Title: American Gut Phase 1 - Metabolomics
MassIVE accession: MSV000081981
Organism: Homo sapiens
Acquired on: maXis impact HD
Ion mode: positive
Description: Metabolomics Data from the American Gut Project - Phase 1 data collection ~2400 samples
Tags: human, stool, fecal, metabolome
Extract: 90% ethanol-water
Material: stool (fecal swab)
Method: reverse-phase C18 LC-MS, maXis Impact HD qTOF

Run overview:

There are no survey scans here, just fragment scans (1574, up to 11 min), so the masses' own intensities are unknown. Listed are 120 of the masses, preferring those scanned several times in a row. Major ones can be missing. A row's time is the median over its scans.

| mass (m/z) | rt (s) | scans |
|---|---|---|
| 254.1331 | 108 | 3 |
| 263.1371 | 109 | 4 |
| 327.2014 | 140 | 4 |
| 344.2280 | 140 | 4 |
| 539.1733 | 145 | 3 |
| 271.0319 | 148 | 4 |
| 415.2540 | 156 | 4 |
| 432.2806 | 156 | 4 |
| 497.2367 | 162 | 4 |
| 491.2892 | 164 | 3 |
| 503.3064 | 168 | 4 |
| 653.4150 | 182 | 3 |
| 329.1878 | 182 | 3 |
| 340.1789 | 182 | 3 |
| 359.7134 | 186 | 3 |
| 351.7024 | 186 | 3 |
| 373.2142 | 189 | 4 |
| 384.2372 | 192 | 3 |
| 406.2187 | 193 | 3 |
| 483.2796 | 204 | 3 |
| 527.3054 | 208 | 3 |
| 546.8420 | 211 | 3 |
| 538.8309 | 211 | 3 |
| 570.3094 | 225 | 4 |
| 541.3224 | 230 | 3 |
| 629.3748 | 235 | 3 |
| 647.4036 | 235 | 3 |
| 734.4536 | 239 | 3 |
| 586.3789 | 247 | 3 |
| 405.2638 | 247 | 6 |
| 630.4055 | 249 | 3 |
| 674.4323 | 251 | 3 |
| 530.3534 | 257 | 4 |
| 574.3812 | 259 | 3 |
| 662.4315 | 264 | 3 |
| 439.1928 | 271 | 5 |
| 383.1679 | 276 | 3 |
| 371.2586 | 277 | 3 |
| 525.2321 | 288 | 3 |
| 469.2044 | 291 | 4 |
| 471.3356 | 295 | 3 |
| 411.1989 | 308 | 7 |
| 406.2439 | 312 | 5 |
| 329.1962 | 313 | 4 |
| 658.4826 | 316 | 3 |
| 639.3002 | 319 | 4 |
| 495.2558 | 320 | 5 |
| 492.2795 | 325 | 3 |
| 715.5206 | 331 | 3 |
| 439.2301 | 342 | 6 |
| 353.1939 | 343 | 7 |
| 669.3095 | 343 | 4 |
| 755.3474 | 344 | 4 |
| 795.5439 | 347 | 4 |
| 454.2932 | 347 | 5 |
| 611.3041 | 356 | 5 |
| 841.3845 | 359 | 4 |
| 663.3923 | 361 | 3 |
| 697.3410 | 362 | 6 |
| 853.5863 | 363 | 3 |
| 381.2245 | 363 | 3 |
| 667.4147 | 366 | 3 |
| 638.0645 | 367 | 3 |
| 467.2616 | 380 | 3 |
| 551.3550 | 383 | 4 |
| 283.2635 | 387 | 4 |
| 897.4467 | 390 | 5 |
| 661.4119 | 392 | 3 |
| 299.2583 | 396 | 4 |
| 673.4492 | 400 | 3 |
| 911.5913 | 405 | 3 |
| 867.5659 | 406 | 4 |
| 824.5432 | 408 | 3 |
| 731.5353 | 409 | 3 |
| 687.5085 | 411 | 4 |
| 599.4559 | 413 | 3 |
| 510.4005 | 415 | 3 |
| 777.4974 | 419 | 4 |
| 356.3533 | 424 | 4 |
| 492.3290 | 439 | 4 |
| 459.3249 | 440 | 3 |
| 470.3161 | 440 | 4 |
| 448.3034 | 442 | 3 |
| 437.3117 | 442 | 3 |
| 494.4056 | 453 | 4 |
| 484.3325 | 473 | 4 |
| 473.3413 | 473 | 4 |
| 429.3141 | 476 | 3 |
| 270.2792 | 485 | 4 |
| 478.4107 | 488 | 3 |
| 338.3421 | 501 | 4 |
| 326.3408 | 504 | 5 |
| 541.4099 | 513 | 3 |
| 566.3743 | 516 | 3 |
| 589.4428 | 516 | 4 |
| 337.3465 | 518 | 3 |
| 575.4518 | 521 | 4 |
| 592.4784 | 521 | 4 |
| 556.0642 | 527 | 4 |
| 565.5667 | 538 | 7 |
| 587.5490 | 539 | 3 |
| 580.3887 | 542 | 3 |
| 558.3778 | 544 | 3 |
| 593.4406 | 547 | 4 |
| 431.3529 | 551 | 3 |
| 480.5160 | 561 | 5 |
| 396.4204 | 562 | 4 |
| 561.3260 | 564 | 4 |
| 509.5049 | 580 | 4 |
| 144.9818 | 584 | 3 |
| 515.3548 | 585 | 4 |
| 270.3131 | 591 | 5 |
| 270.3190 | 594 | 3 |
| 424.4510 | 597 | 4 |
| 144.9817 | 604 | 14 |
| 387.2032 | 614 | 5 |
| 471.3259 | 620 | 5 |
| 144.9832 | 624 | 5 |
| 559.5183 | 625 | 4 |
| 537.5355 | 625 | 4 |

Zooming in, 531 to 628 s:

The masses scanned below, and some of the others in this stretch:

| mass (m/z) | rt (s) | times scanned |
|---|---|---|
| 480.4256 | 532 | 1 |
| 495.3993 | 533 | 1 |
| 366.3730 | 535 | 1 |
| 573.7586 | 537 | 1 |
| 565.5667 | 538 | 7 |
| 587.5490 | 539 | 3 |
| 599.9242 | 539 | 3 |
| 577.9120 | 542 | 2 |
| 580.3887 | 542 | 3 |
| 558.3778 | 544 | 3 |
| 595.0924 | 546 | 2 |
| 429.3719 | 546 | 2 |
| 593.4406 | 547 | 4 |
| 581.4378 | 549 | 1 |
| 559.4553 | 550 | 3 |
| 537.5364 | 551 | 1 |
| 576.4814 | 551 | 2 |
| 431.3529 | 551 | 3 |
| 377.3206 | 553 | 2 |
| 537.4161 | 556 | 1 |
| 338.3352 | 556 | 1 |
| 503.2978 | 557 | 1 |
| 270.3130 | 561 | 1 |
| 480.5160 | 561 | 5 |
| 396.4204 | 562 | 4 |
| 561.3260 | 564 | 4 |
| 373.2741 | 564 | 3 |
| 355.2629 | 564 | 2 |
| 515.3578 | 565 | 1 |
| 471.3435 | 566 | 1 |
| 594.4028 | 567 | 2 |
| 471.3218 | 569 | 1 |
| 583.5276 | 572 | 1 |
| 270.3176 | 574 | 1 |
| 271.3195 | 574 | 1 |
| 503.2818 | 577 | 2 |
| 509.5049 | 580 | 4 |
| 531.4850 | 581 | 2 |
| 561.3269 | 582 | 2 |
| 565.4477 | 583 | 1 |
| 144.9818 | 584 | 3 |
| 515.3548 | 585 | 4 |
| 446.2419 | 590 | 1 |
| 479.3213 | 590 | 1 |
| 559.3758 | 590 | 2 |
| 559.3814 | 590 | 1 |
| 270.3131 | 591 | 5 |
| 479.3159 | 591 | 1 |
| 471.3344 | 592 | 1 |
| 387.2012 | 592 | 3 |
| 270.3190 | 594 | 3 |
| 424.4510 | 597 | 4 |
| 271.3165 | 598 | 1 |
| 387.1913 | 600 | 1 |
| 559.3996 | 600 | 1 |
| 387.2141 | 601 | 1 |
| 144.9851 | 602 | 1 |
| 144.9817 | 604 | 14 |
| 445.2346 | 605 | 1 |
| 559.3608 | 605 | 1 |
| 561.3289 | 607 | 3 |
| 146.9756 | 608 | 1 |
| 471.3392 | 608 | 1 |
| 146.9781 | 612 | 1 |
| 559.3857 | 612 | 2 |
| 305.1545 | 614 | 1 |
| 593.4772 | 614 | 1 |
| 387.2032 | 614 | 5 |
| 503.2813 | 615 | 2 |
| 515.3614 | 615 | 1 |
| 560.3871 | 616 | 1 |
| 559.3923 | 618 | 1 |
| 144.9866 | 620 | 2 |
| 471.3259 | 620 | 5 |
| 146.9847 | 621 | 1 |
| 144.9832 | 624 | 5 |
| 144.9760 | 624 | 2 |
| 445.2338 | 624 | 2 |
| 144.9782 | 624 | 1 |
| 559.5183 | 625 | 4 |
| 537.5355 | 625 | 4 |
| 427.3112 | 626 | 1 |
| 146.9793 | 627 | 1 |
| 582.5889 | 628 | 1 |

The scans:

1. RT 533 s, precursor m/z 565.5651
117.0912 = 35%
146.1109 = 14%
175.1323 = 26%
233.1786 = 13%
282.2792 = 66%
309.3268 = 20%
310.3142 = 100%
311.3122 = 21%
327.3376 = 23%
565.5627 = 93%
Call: Ion formula probably C36H73N2O2+.

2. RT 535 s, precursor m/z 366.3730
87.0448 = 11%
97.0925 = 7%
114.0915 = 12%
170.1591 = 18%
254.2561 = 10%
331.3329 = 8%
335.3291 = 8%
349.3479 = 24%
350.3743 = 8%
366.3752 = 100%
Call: Mass differences fit CH5N to 335.3291. Fragments with one fitting formula: 114.0915 C6H12NO+, 87.0448 C4H7O2+.

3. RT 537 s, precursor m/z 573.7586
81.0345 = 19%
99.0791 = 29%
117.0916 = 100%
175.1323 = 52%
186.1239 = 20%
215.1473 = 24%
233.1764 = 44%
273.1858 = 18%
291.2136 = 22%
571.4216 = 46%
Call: Fragments with one fitting formula: 117.0916 C6H13O2+.

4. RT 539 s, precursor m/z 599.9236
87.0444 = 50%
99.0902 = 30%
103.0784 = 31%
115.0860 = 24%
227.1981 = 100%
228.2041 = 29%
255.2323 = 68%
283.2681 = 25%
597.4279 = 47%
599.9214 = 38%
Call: Fragments with one fitting formula: 115.0860 C5H11N2O+, 87.0444 C4H7O2+.

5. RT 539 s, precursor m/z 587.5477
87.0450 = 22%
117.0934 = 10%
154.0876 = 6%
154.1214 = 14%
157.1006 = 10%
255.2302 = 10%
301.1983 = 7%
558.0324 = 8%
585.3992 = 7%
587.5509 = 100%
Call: Ion formula probably C36H72N2NaO2+. This ion alone may not settle the call.

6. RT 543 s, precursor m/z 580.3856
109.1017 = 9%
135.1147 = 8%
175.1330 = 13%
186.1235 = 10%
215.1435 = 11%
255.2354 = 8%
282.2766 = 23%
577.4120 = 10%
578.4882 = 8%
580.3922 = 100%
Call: Fragments with one fitting formula: 109.1017 C8H13+.

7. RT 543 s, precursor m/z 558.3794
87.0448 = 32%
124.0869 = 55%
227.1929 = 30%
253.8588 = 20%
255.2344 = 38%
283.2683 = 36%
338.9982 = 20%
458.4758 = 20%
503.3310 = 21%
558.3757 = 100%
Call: Fragments with one fitting formula: 87.0448 C4H7O2+.

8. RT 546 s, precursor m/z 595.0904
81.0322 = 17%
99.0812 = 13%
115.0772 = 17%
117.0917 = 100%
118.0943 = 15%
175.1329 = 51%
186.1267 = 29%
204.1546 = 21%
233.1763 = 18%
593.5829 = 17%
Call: Fragments with one fitting formula: 117.0917 C6H13O2+, 99.0812 C6H11O+.

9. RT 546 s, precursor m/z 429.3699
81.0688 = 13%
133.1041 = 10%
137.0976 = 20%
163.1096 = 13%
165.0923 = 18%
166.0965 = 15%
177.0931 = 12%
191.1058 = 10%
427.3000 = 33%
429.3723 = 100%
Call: Ion formula C29H49O2+; adduct and structure open. This scan alone may not settle the call.

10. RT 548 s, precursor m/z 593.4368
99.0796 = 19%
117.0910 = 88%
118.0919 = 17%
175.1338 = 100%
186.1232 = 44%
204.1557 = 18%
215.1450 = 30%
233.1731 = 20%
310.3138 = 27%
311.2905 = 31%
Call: Ion formula probably C30H61N2O9+. This scan alone may not settle the call.

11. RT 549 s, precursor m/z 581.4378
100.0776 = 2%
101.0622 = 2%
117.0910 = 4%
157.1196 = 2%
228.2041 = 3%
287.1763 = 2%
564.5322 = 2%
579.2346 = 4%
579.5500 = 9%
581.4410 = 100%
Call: Ion formula probably C32H62NaO7+. This ion alone may not settle the call.

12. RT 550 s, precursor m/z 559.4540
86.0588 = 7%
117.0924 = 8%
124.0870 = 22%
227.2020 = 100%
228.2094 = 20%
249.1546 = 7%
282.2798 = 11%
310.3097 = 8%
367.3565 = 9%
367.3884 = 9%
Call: Ion formula C32H63O7+; adduct and structure open. This scan alone may not settle the call.

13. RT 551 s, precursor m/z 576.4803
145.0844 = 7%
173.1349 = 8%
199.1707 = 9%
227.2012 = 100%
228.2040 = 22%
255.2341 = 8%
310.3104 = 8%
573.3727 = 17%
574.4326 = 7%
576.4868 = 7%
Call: Ion formula probably C32H66NO7+. This ion alone may not settle the call. Confidence 0.50.
Fragment ions:
- 227.2012 C14H27O2+
- 310.3104 C20H40NO+
- 576.4868 C32H66NO7+ (precursor)

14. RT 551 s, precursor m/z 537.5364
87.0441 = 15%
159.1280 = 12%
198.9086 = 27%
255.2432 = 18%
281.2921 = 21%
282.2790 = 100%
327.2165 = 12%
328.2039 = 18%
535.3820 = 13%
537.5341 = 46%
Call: Ion formula probably C34H69N2O2+.

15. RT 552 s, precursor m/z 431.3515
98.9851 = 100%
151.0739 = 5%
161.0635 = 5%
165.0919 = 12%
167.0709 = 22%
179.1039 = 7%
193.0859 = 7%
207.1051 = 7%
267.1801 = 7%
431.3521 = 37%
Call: Ion formula probably C28H47O3+. This scan alone may not settle the call. Some main peaks are unassigned, so the spectrum may be mixed.

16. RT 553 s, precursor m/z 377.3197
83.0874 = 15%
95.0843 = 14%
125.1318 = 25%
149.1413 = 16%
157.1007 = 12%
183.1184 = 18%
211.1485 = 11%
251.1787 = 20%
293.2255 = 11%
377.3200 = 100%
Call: Ion C28H41+, likely [M+H-2H2O]+ of C28H44O2; structure open.

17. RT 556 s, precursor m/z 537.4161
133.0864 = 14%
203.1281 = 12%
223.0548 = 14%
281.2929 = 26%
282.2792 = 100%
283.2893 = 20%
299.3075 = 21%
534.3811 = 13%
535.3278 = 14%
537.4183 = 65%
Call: Unknown.

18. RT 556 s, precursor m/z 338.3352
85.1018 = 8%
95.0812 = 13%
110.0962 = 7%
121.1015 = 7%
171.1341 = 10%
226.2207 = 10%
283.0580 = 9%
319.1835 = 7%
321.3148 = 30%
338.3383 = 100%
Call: Fragments with one fitting formula: 121.1015 C9H13+, 110.0962 C7H12N+, 85.1018 C6H13+.

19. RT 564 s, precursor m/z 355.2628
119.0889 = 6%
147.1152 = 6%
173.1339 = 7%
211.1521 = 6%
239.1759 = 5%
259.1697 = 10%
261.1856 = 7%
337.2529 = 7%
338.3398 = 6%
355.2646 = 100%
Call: Ion formula C24H35O2+; adduct and structure open.

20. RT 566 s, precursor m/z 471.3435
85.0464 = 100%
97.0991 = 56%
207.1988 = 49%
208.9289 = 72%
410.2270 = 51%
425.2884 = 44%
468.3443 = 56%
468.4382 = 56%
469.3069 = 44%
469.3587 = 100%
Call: Ion formula probably C30H47O4+. This scan alone may not settle the call.

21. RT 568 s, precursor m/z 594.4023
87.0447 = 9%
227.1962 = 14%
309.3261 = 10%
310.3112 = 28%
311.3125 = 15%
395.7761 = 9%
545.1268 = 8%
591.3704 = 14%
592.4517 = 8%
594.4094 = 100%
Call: Fragments with one fitting formula: 87.0447 C4H7O2+.

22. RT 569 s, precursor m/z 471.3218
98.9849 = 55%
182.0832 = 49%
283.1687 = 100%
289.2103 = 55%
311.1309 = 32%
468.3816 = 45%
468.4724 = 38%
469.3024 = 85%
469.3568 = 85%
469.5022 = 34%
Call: Ion formula probably C28H43N2O4+.

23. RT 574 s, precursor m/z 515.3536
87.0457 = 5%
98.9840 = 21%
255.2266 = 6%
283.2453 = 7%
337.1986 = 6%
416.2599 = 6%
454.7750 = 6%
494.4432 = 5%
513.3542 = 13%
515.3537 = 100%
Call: No annotation.

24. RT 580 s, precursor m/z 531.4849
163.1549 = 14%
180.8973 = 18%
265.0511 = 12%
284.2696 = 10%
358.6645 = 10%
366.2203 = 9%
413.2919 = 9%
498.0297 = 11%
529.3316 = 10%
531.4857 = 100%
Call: Ion formula probably C32H64N2NaO2+. This ion alone may not settle the call.

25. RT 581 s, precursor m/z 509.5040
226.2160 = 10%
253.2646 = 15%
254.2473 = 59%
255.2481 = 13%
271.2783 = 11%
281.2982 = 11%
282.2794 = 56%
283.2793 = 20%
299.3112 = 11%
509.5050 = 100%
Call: Ion formula probably C32H65N2O2+. This scan alone may not settle the call. Confidence 0.77.
Fragment ions:
- 226.2160 C14H28NO+
- 253.2646 C16H33N2+
- 254.2473 C16H32NO+
- 282.2794 C18H36NO+
- 509.5050 C32H65N2O2+ (precursor)
Ranked candidates for C32H64N2O2 [M+H]+:
- 0.11 N-[2-(tetradecanoylamino)ethyl]hexadecanamide, CCCCCCCCCCCCCCCC(=O)NCCNC(=O)CCCCCCCCCCCCC
- 0.03 N-[4-(tetradecanoylamino)butyl]tetradecanamide, CCCCCCCCCCCCCC(=O)NCCCCNC(=O)CCCCCCCCCCCCC
- 0.86 none of these

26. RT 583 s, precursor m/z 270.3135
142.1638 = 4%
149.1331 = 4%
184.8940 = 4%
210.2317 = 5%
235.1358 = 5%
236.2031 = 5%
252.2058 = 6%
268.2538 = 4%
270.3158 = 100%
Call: Ion formula probably C18H40N+. This scan alone may not settle the call.

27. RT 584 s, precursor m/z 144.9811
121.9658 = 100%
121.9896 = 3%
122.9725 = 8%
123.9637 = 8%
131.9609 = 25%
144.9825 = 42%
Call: Likely inorganic or metal-containing ion. Confidence 0.80.

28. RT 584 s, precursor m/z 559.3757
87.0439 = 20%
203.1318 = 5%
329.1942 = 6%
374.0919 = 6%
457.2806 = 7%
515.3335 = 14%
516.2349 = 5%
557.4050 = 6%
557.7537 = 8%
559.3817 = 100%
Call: Fragments with one fitting formula: 87.0439 C4H7O2+.

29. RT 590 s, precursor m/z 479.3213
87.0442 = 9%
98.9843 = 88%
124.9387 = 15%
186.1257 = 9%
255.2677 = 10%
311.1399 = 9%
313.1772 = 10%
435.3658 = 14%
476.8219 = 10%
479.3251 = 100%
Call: Fragments with one fitting formula: 87.0442 C4H7O2+.

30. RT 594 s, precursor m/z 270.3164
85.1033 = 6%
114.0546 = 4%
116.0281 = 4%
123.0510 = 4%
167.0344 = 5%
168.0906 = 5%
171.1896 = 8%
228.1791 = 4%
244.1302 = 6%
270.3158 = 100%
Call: Ion formula probably C18H40N+. This scan alone may not settle the call.

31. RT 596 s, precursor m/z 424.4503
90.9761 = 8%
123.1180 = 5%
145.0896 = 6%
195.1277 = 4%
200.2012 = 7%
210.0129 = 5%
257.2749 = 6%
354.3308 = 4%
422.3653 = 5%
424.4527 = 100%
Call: Ion formula probably C28H58NO+. This scan alone may not settle the call.

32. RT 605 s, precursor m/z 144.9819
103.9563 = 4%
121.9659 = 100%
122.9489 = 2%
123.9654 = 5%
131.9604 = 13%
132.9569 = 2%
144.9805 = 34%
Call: Likely inorganic or metal-containing ion. Confidence 0.80.

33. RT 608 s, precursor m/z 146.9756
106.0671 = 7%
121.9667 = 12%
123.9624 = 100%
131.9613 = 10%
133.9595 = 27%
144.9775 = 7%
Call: Likely inorganic or metal-containing ion. Confidence 0.80.

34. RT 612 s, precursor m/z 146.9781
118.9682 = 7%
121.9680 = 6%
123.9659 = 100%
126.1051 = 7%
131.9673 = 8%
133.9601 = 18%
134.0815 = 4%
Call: Likely inorganic or metal-containing ion. Confidence 0.80.

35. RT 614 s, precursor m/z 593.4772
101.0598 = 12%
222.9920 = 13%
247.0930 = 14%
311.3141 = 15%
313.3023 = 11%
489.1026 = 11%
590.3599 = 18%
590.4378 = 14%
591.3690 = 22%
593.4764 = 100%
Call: Ion formula probably C36H65O6+. This scan alone may not settle the call.

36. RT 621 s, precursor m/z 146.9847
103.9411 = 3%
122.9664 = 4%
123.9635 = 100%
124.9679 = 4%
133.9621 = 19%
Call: Likely inorganic or metal-containing ion. Confidence 0.80.

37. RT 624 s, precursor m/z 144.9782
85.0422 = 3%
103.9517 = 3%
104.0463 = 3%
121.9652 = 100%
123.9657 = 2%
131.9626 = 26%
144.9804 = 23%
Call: Likely inorganic or metal-containing ion. Confidence 0.80.

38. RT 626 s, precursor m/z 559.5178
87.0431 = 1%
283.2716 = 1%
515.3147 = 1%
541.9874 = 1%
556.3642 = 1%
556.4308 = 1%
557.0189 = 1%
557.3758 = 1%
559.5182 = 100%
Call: Ion formula probably C34H68N2NaO2+. This ion alone may not settle the call.

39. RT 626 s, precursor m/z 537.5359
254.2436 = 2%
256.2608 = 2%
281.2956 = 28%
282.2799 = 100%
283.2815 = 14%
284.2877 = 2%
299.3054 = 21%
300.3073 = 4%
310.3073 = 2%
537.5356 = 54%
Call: Tentatively N-[2-(hexadecanoylamino)ethyl]hexadecanamide, CCCCCCCCCCCCCCCC(=O)NCCNC(=O)CCCCCCCCCCCCCCC or a related isomer (C34H68N2O2, [M+H]+). Confidence 0.68. Class: Fatty Acyls.
Fragment ions:
- 281.2956 C18H37N2+
- 282.2799 C18H36NO+
- 299.3054 C18H39N2O+
- 537.5356 C34H69N2O2+ (precursor)

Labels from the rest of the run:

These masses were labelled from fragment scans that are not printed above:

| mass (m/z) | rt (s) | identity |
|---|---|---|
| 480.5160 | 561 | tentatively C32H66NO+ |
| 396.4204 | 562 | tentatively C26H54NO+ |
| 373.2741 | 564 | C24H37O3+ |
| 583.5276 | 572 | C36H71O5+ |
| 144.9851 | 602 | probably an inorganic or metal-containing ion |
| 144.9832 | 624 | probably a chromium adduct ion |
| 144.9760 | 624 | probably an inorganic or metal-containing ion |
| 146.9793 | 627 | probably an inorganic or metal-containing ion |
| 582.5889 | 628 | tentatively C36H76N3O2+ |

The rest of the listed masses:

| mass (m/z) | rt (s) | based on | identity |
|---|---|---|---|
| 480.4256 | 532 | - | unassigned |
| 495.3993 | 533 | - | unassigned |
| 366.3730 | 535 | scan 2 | unassigned |
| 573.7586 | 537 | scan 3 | unassigned |
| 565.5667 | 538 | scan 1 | tentatively C36H73N2O2+ |
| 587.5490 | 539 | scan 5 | tentatively C36H72N2NaO2+ |
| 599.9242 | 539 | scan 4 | unassigned |
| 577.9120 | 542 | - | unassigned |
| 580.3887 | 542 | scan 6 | unassigned |
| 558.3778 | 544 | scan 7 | unassigned |
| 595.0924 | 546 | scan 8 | unassigned |
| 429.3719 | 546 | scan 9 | probably C29H49O2+ |
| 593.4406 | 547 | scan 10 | tentatively C30H61N2O9+ |
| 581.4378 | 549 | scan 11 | tentatively C32H62NaO7+ |
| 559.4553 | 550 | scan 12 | probably C32H63O7+ |
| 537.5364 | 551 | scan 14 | tentatively C34H69N2O2+ |
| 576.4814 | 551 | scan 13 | tentatively C32H66NO7+ |
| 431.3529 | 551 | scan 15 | tentatively C28H47O3+ (the spectrum may be mixed) |
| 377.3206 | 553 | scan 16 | probably C28H44O2 [M+H-2H2O]+ |
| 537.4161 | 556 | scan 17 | unassigned |
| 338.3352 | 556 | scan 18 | unassigned |
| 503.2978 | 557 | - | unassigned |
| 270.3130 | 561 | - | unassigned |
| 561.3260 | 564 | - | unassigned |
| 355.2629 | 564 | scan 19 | probably C24H35O2+ |
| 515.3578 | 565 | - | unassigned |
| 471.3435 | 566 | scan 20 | tentatively C30H47O4+ |
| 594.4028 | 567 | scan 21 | unassigned |
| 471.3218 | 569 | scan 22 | tentatively C28H43N2O4+ |
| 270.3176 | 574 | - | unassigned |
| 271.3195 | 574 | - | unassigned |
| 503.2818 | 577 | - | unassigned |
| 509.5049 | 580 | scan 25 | tentatively C32H65N2O2+ |
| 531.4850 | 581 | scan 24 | tentatively C32H64N2NaO2+ |
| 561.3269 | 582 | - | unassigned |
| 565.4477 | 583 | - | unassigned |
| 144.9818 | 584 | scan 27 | probably an inorganic or metal-containing ion |
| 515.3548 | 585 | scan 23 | unassigned |
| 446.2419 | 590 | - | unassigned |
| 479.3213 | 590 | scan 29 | unassigned |
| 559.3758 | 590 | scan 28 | unassigned |
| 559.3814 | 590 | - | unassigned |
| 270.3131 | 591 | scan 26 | tentatively C18H40N+ |
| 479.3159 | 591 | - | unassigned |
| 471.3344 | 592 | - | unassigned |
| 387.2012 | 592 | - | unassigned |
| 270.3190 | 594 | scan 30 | tentatively C18H40N+ |
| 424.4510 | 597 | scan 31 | tentatively C28H58NO+ |
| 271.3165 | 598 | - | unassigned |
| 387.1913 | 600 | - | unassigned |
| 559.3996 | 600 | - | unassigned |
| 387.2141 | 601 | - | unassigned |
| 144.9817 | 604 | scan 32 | probably an inorganic or metal-containing ion |
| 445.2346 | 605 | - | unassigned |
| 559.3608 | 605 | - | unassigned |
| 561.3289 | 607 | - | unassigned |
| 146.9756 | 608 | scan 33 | probably an inorganic or metal-containing ion |
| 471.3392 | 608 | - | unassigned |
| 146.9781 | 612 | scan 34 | probably an inorganic or metal-containing ion |
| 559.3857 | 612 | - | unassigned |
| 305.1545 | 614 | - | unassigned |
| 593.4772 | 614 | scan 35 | tentatively C36H65O6+ |
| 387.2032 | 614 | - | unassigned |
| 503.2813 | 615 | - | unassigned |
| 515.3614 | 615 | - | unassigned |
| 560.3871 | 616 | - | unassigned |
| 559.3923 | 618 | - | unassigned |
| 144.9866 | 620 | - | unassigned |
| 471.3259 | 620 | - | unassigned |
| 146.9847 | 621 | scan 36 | probably an inorganic or metal-containing ion |
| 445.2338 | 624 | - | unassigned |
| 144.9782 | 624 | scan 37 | probably an inorganic or metal-containing ion |
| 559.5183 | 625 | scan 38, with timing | probably [M+Na]+ of the molecule that gives 537.5355 (tentatively N-[2-(hexadecanoylamino)ethyl]hexadecanamide or an isomer), usually a lab contaminant |
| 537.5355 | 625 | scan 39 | tentatively N-[2-(hexadecanoylamino)ethyl]hexadecanamide or an isomer, C34H68N2O2 [M+H]+, usually a lab contaminant |
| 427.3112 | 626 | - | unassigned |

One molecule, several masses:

- At 625 s, 2 masses probably come from one molecule, tentatively N-[2-(hexadecanoylamino)ethyl]hexadecanamide or an isomer (C34H68N2O2), usually a lab contaminant: 537.5355 [M+H]+ and 559.5183 [M+Na]+.